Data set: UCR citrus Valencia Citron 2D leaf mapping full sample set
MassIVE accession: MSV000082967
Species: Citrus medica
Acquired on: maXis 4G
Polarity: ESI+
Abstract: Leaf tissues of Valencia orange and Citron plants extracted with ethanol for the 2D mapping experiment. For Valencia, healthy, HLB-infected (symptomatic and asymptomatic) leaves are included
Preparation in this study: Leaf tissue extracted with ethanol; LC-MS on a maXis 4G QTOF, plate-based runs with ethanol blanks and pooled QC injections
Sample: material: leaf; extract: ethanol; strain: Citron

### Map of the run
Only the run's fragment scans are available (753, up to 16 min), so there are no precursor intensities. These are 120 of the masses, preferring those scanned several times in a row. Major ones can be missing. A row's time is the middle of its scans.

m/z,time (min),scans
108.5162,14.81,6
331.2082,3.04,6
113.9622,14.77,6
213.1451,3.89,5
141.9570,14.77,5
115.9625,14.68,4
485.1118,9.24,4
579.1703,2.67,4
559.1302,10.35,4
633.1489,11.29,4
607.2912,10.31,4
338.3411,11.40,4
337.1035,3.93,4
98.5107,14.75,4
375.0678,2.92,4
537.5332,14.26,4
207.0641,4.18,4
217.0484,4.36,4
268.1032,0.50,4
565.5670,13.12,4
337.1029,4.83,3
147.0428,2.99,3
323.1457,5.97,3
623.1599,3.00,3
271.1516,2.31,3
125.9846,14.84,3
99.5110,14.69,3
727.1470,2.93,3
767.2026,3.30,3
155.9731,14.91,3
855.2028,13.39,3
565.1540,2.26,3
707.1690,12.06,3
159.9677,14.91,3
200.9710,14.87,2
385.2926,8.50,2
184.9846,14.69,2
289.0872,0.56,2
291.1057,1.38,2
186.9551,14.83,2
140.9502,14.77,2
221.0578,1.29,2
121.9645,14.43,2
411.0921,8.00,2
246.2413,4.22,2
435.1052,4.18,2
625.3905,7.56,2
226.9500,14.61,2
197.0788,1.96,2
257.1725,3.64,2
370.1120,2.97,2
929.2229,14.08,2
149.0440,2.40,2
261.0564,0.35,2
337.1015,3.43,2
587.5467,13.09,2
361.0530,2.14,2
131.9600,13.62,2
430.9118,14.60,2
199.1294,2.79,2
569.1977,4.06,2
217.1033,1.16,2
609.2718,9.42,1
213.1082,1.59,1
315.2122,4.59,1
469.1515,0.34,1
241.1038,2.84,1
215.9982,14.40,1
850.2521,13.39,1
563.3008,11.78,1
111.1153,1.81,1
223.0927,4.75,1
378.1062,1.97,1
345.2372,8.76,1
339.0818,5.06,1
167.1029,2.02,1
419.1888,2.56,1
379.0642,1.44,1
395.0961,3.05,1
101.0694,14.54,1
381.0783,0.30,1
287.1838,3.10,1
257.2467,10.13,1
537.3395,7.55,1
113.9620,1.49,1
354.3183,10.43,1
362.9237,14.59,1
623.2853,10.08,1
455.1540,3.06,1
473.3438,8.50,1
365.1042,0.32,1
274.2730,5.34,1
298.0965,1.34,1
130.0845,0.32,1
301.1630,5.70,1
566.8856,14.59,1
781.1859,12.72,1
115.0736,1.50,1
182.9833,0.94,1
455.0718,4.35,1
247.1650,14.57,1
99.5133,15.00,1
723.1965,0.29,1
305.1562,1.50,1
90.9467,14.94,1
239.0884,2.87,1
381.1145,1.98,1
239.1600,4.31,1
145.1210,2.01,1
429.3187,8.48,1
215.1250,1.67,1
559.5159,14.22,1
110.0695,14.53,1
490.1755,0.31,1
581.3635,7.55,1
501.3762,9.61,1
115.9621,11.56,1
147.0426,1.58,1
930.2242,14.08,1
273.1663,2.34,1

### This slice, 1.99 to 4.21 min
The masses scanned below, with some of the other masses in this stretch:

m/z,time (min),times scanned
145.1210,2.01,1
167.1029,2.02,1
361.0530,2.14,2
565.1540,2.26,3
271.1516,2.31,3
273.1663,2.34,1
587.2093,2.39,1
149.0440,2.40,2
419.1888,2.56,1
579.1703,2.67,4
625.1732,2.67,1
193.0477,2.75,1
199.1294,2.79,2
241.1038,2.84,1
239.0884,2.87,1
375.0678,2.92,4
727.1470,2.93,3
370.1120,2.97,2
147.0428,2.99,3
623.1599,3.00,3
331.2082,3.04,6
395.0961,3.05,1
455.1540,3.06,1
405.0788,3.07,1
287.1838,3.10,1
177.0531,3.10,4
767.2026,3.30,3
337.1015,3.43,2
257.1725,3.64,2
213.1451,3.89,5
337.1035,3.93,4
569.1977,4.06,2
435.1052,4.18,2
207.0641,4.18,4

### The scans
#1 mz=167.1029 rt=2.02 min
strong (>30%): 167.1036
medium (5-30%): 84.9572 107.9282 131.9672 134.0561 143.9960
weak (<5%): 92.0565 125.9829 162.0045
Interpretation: Tentative composition C8H16NaO2+. A better scan would help confirm this.

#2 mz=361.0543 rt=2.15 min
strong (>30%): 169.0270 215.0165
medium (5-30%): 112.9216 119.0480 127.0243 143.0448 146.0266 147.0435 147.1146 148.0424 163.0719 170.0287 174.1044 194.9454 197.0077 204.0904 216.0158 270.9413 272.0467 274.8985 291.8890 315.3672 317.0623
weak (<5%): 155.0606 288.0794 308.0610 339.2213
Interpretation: Likely formula C15H14O9 ([M+Na]+, ion C15H14NaO9+). A better scan would help confirm this. Estimated probability 0.71.
Assigned peaks: 119.0480 C8H7O+; 147.0435 C9H7O2+; 197.0077 C8H5O6+; 317.0623 C14H14NaO7+
Ranked candidates for C15H14O9 [M+Na]+: 2-O-acetyl-trans-coutaric acid, CC(=O)OC(C(=O)O)C(OC(=O)C=Cc1ccc(O)cc1)C(=O)O (0.06); O=C(O)CC(C(=O)O)C(OC(=O)C=Cc1ccc(O)cc1)C(=O)O (0.04); O=C(O)CC(CC(=O)O)(OC(=O)C=Cc1ccc(O)cc1)C(=O)O (in silico) (0.03); other (0.87)

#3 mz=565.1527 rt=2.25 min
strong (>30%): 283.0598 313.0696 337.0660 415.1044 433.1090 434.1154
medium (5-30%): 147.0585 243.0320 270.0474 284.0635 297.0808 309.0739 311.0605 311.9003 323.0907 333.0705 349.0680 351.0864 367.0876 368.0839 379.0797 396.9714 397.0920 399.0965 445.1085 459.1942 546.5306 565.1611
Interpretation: Likely formula C26H28O14 ([M+H]+, ion C26H29O14+). Estimated probability 0.96.
Assigned peaks: 243.0320 C6H11O10+; 283.0598 C16H11O5+; 297.0808 C10H17O10+; 309.0739 C18H13O5+; 311.0605 C10H15O11+; 313.0696 C17H13O6+; 323.0907 C19H15O5+; 351.0864 C20H15O6+; 367.0876 C13H19O12+; 397.0920 C21H17O8+; 433.1090 C21H21O10+; 445.1085 C22H21O10+
Ranked candidates for C26H28O14 [M+H]+: Isovitexin 2''-O-arabinoside, O=c1cc(-c2ccc(O)cc2)oc2cc(O)c(C3OC(CO)C(O)C(O)C3OC3OCC(O)C(O)C3O)c(O)c12 (0.10); O=c1cc(-c2ccc(O)cc2)oc2c(C3OC(CO)C(O)C(O)C3OC3OCC(O)C(O)C3O)c(O)cc(O)c12 (0.06); O=c1cc(-c2ccc(O)cc2)oc2c(C3OC(CO)C(O)C(O)C3OC3OC(CO)C(O)C3O)c(O)cc(O)c12 (0.04); other (0.80)

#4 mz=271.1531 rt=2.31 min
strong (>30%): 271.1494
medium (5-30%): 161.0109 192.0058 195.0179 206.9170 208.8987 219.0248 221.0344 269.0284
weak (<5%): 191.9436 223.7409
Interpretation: Tentative composition C12H24NaO5+. Another ion of the same compound would help confirm this.

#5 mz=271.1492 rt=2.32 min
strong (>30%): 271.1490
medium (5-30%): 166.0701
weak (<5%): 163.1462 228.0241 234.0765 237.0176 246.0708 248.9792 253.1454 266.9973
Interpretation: Tentative composition C12H24NaO5+. Another ion of the same compound would help confirm this.

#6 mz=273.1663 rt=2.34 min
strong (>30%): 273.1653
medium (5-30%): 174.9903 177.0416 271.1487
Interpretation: Ion formula C12H26NaO5+; adduct and structure open. Another ion of the same compound would help confirm this.

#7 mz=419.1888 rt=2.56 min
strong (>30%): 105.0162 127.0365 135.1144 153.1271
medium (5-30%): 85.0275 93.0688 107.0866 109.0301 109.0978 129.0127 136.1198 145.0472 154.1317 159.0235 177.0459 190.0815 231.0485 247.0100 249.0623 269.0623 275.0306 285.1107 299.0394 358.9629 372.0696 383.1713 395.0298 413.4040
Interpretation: Tentative composition C19H31O10+. A better scan would help confirm this. Much of the strong signal is not assigned to this ion.

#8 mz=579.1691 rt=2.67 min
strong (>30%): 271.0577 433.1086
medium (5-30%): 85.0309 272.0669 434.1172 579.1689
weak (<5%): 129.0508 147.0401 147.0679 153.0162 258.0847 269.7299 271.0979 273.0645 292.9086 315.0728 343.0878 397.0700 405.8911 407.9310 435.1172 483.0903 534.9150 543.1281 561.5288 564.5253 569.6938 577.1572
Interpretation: Tentatively Isorhoifolin, CC1OC(OCC2OC(Oc3cc(O)c4c(=O)cc(-c5ccc(O)cc5)oc4c3)C(O)C(O)C2O)C(O)C(O)C1O or a related isomer (C27H30O14, [M+H]+). Estimated probability 0.66.
Assigned peaks: 271.0577 C15H11O5+; 433.1086 C21H21O10+; 579.1689 C27H31O14+ precursor

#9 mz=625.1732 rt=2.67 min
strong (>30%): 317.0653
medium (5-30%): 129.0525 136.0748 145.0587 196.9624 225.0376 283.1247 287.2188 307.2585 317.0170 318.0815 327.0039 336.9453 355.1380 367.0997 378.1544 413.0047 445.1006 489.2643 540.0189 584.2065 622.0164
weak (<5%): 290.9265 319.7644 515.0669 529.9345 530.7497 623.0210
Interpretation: Tentative composition C28H33O16+. Estimated probability 0.80.
Assigned peaks: 225.0376 C10H9O6+; 317.0653 C16H13O7+; 355.1380 C17H23O8+; 367.0997 C17H19O9+; 515.0669 C20H19O16+

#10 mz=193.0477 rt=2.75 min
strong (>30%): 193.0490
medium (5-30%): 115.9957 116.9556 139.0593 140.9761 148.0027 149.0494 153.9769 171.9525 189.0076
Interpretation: Tentative composition C10H9O4+. A better scan would help confirm this.

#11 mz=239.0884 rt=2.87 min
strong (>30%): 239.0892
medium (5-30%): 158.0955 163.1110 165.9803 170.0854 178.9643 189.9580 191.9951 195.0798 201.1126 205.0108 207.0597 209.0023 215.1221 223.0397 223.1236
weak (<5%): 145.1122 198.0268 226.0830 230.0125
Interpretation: Ion formula C10H16NaO5+; adduct and structure open. Another ion of the same compound would help confirm this.

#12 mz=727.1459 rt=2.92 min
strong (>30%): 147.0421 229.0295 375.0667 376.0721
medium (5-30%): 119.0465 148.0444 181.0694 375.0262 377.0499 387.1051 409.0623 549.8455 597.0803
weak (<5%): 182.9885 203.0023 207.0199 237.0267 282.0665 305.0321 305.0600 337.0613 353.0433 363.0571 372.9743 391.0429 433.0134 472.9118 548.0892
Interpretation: Tentative composition C32H32NaO18+. Estimated probability 0.84.
Assigned peaks: 119.0465 C6H8NaO+; 147.0421 C7H8NaO2+; 181.0694 C6H13O6+; 182.9885 C5H4NaO6+; 409.0623 C14H17O14+; 597.0803 C26H22NaO15+

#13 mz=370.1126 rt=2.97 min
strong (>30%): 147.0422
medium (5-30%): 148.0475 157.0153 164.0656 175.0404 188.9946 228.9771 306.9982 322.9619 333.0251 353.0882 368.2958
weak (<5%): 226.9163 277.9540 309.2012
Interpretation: Tentative composition C16H20NO9+. A better scan would help confirm this. Much of the strong signal is not assigned to this ion.

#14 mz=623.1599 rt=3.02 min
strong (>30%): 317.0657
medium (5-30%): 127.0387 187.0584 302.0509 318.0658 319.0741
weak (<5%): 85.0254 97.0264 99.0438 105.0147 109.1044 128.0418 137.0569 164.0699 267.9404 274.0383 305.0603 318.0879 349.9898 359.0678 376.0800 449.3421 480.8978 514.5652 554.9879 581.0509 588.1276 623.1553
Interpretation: Likely formula C28H30O16 ([M+H]+, ion C28H31O16+). Estimated probability 0.75.
Assigned peaks: 127.0387 C6H7O3+; 187.0584 C8H11O5+; 317.0657 C16H13O7+; 623.1553 C28H31O16+ precursor

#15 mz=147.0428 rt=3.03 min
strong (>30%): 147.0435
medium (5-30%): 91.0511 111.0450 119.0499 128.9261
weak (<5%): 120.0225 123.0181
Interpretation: Ion formula C9H7O2+; adduct and structure open. A better scan would help confirm this.

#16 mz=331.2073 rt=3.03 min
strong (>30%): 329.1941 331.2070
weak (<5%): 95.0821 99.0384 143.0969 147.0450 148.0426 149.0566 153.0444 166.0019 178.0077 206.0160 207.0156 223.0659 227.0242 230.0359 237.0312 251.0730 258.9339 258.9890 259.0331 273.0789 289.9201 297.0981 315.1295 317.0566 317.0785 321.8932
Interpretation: Tentative composition C15H32NaO6+. Another ion of the same compound would help confirm this.

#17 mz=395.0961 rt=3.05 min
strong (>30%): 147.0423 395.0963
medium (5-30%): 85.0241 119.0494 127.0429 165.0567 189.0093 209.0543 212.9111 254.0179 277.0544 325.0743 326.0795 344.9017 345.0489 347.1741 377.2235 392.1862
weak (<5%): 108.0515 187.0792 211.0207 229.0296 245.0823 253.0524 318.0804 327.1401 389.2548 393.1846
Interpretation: Likely formula C18H20O11 ([M+H-H2O]+, ion C18H19O10+). A better scan would help confirm this. Estimated probability 0.78.
Assigned peaks: 119.0494 C8H7O+; 147.0423 C9H7O2+; 277.0544 C10H13O9+; 395.0963 C18H19O10+ precursor

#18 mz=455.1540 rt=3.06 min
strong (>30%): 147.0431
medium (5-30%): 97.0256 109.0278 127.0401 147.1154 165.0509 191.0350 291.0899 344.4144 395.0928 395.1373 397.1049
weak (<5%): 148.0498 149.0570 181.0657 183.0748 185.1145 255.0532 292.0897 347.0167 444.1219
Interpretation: Likely formula C21H26O11 ([M+H]+, ion C21H27O11+). A better scan would help confirm this. Estimated probability 0.91.
Assigned peaks: 109.0278 C6H5O2+; 147.0431 C9H7O2+; 147.1154 C11H15+; 291.0899 C8H19O11+; 395.0928 C18H19O10+

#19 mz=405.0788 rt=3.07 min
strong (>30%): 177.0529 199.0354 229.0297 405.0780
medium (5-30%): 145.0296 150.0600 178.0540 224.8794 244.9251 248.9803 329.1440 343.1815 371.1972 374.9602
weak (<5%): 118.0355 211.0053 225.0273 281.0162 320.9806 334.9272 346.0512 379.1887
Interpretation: Likely formula C17H18O10 ([M+Na]+, ion C17H18NaO10+). A better scan would help confirm this. Estimated probability 0.92.
Assigned peaks: 199.0354 C10H8NaO3+; 405.0780 C17H18NaO10+ precursor
Ranked candidates for C17H18O10 [M+Na]+: COC(=O)C(O)C1OC(=O)C(O)C1OC(=O)C=Cc1ccc(O)c(OC)c1 (0.19); COC(=O)C(CC(=O)O)C(OC(=O)C=Cc1ccc(O)c(OC)c1)C(=O)O (in silico) (0.08); COC(=O)C(OC(=O)C=Cc1ccc(O)c(OC)c1)C(CC(=O)O)C(=O)O (in silico) (0.03); other (0.70)

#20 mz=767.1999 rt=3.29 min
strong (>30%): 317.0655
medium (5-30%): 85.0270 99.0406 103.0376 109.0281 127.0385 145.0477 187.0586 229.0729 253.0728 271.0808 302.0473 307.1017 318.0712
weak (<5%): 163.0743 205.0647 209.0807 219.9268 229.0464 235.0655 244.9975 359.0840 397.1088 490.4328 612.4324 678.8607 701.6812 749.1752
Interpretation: Likely formula C34H38O20 ([M+H]+, ion C34H39O20+). Estimated probability 0.82.
Assigned peaks: 85.0270 C4H5O2+; 103.0376 C4H7O3+; 109.0281 C6H5O2+; 127.0385 C6H7O3+; 145.0477 C6H9O4+; 163.0743 C10H11O2+; 187.0586 C8H11O5+; 271.0808 C12H15O7+; 307.1017 C12H19O9+; 317.0655 C16H13O7+
Ranked candidates for C34H38O20 [M+H]+: COc1cc(-c2oc3cc(O)cc(O)c3c(=O)c2OC2OC(COC(=O)CC(C)(O)CC(=O)O)C(O)C(O)C2OC2OC(C)C(=O)C(O)C2O)ccc1O (in silico) (0.11); other (0.89)

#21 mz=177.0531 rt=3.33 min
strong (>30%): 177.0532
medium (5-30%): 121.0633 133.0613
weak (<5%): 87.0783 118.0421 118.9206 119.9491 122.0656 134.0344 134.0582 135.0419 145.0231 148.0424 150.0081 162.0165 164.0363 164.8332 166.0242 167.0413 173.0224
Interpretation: Ion formula C10H9O3+; adduct and structure open. A better scan would help confirm this.

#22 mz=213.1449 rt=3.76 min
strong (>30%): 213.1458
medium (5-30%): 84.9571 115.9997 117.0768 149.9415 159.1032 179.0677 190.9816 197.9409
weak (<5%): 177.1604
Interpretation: Tentative composition C10H22NaO3+. Another ion of the same compound would help confirm this.

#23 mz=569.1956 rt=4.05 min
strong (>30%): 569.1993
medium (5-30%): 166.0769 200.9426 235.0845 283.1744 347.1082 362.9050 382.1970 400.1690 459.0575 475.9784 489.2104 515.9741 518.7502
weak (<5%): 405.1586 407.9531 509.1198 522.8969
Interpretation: Tentative composition C28H34NaO11+. Another ion of the same compound would help confirm this.

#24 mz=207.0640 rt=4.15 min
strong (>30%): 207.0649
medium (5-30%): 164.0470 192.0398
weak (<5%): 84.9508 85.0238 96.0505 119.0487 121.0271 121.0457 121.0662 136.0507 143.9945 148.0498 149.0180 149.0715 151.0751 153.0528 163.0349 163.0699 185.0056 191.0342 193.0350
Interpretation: Likely formula C11H10O4 ([M+H]+, ion C11H11O4+). Estimated probability 0.82.
Assigned peaks: 119.0487 C8H7O+; 121.0271 C7H5O2+; 151.0751 C9H11O2+; 191.0342 C10H7O4+; 207.0649 C11H11O4+ precursor
Ranked candidates for C11H10O4 [M+H]+: Citropten, COc1cc(OC)c2ccc(=O)oc2c1 (0.13); 7-hydroxy-5-methoxy-3-methylchromen-2-one, COc1cc(O)cc2oc(=O)c(C)cc12 (0.06); other (0.81)

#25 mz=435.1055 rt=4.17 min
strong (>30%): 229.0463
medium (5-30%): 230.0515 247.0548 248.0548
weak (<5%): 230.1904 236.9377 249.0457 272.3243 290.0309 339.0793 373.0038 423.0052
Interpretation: Elutes with scan 24, and together they fit one molecule, C11H10O4, as [M+H]+ there and [2M+Na]+ here. So this ion is probably C22H20NaO8+.
Assigned peaks: 229.0463 C11H10NaO4+

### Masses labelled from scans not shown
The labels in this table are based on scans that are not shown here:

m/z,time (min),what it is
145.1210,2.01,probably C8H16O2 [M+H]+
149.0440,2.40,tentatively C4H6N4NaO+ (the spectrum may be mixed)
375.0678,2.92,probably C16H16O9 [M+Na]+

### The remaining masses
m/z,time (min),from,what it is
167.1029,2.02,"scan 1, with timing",probably [M+Na]+ of the molecule that gives 145.1210 (C8H16O2)
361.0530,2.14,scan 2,probably C15H14O9 [M+Na]+
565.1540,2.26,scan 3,probably C26H28O14 [M+H]+
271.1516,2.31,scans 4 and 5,tentatively C12H24NaO5+
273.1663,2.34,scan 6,probably C12H26NaO5+
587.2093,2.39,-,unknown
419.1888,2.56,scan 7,tentatively C19H31O10+ (the spectrum may be mixed)
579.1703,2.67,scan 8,"tentatively Isorhoifolin or an isomer, C27H30O14 [M+H]+"
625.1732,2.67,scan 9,tentatively C28H33O16+
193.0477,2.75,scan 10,tentatively C10H9O4+
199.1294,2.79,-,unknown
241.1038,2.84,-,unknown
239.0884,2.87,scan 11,probably C10H16NaO5+
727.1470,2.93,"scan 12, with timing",probably [2M+Na]+ of the molecule that gives 375.0678 (C16H16O9)
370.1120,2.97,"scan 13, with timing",probably [M+NH4]+ of the molecule that gives 375.0678 (C16H16O9)
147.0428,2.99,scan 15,probably C9H7O2+
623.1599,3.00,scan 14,probably C28H30O16 [M+H]+
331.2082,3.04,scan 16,tentatively C15H32NaO6+
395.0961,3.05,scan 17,probably C18H20O11 [M+H-H2O]+
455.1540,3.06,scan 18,probably C21H26O11 [M+H]+
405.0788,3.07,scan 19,probably C17H18O10 [M+Na]+
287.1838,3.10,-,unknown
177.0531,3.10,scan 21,probably C10H9O3+
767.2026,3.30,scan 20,probably C34H38O20 [M+H]+
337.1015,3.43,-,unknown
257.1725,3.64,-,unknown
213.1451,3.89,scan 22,tentatively C10H22NaO3+
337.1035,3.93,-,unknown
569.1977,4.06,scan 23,tentatively C28H34NaO11+
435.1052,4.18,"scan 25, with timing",probably [2M+Na]+ of the molecule that gives 207.0641 (C11H10O4)
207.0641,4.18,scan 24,probably C11H10O4 [M+H]+

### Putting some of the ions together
- At 2.01 min, 2 masses probably come from one molecule, C8H16O2: 145.1210 [M+H]+ and 167.1029 [M+Na]+.
- At 2.92 min, 3 masses probably come from one molecule, C16H16O9: 375.0678 [M+Na]+, 370.1120 [M+NH4]+ and 727.1470 [2M+Na]+.
- At 4.18 min, 2 masses probably come from one molecule, C11H10O4: 207.0641 [M+H]+ and 435.1052 [2M+Na]+.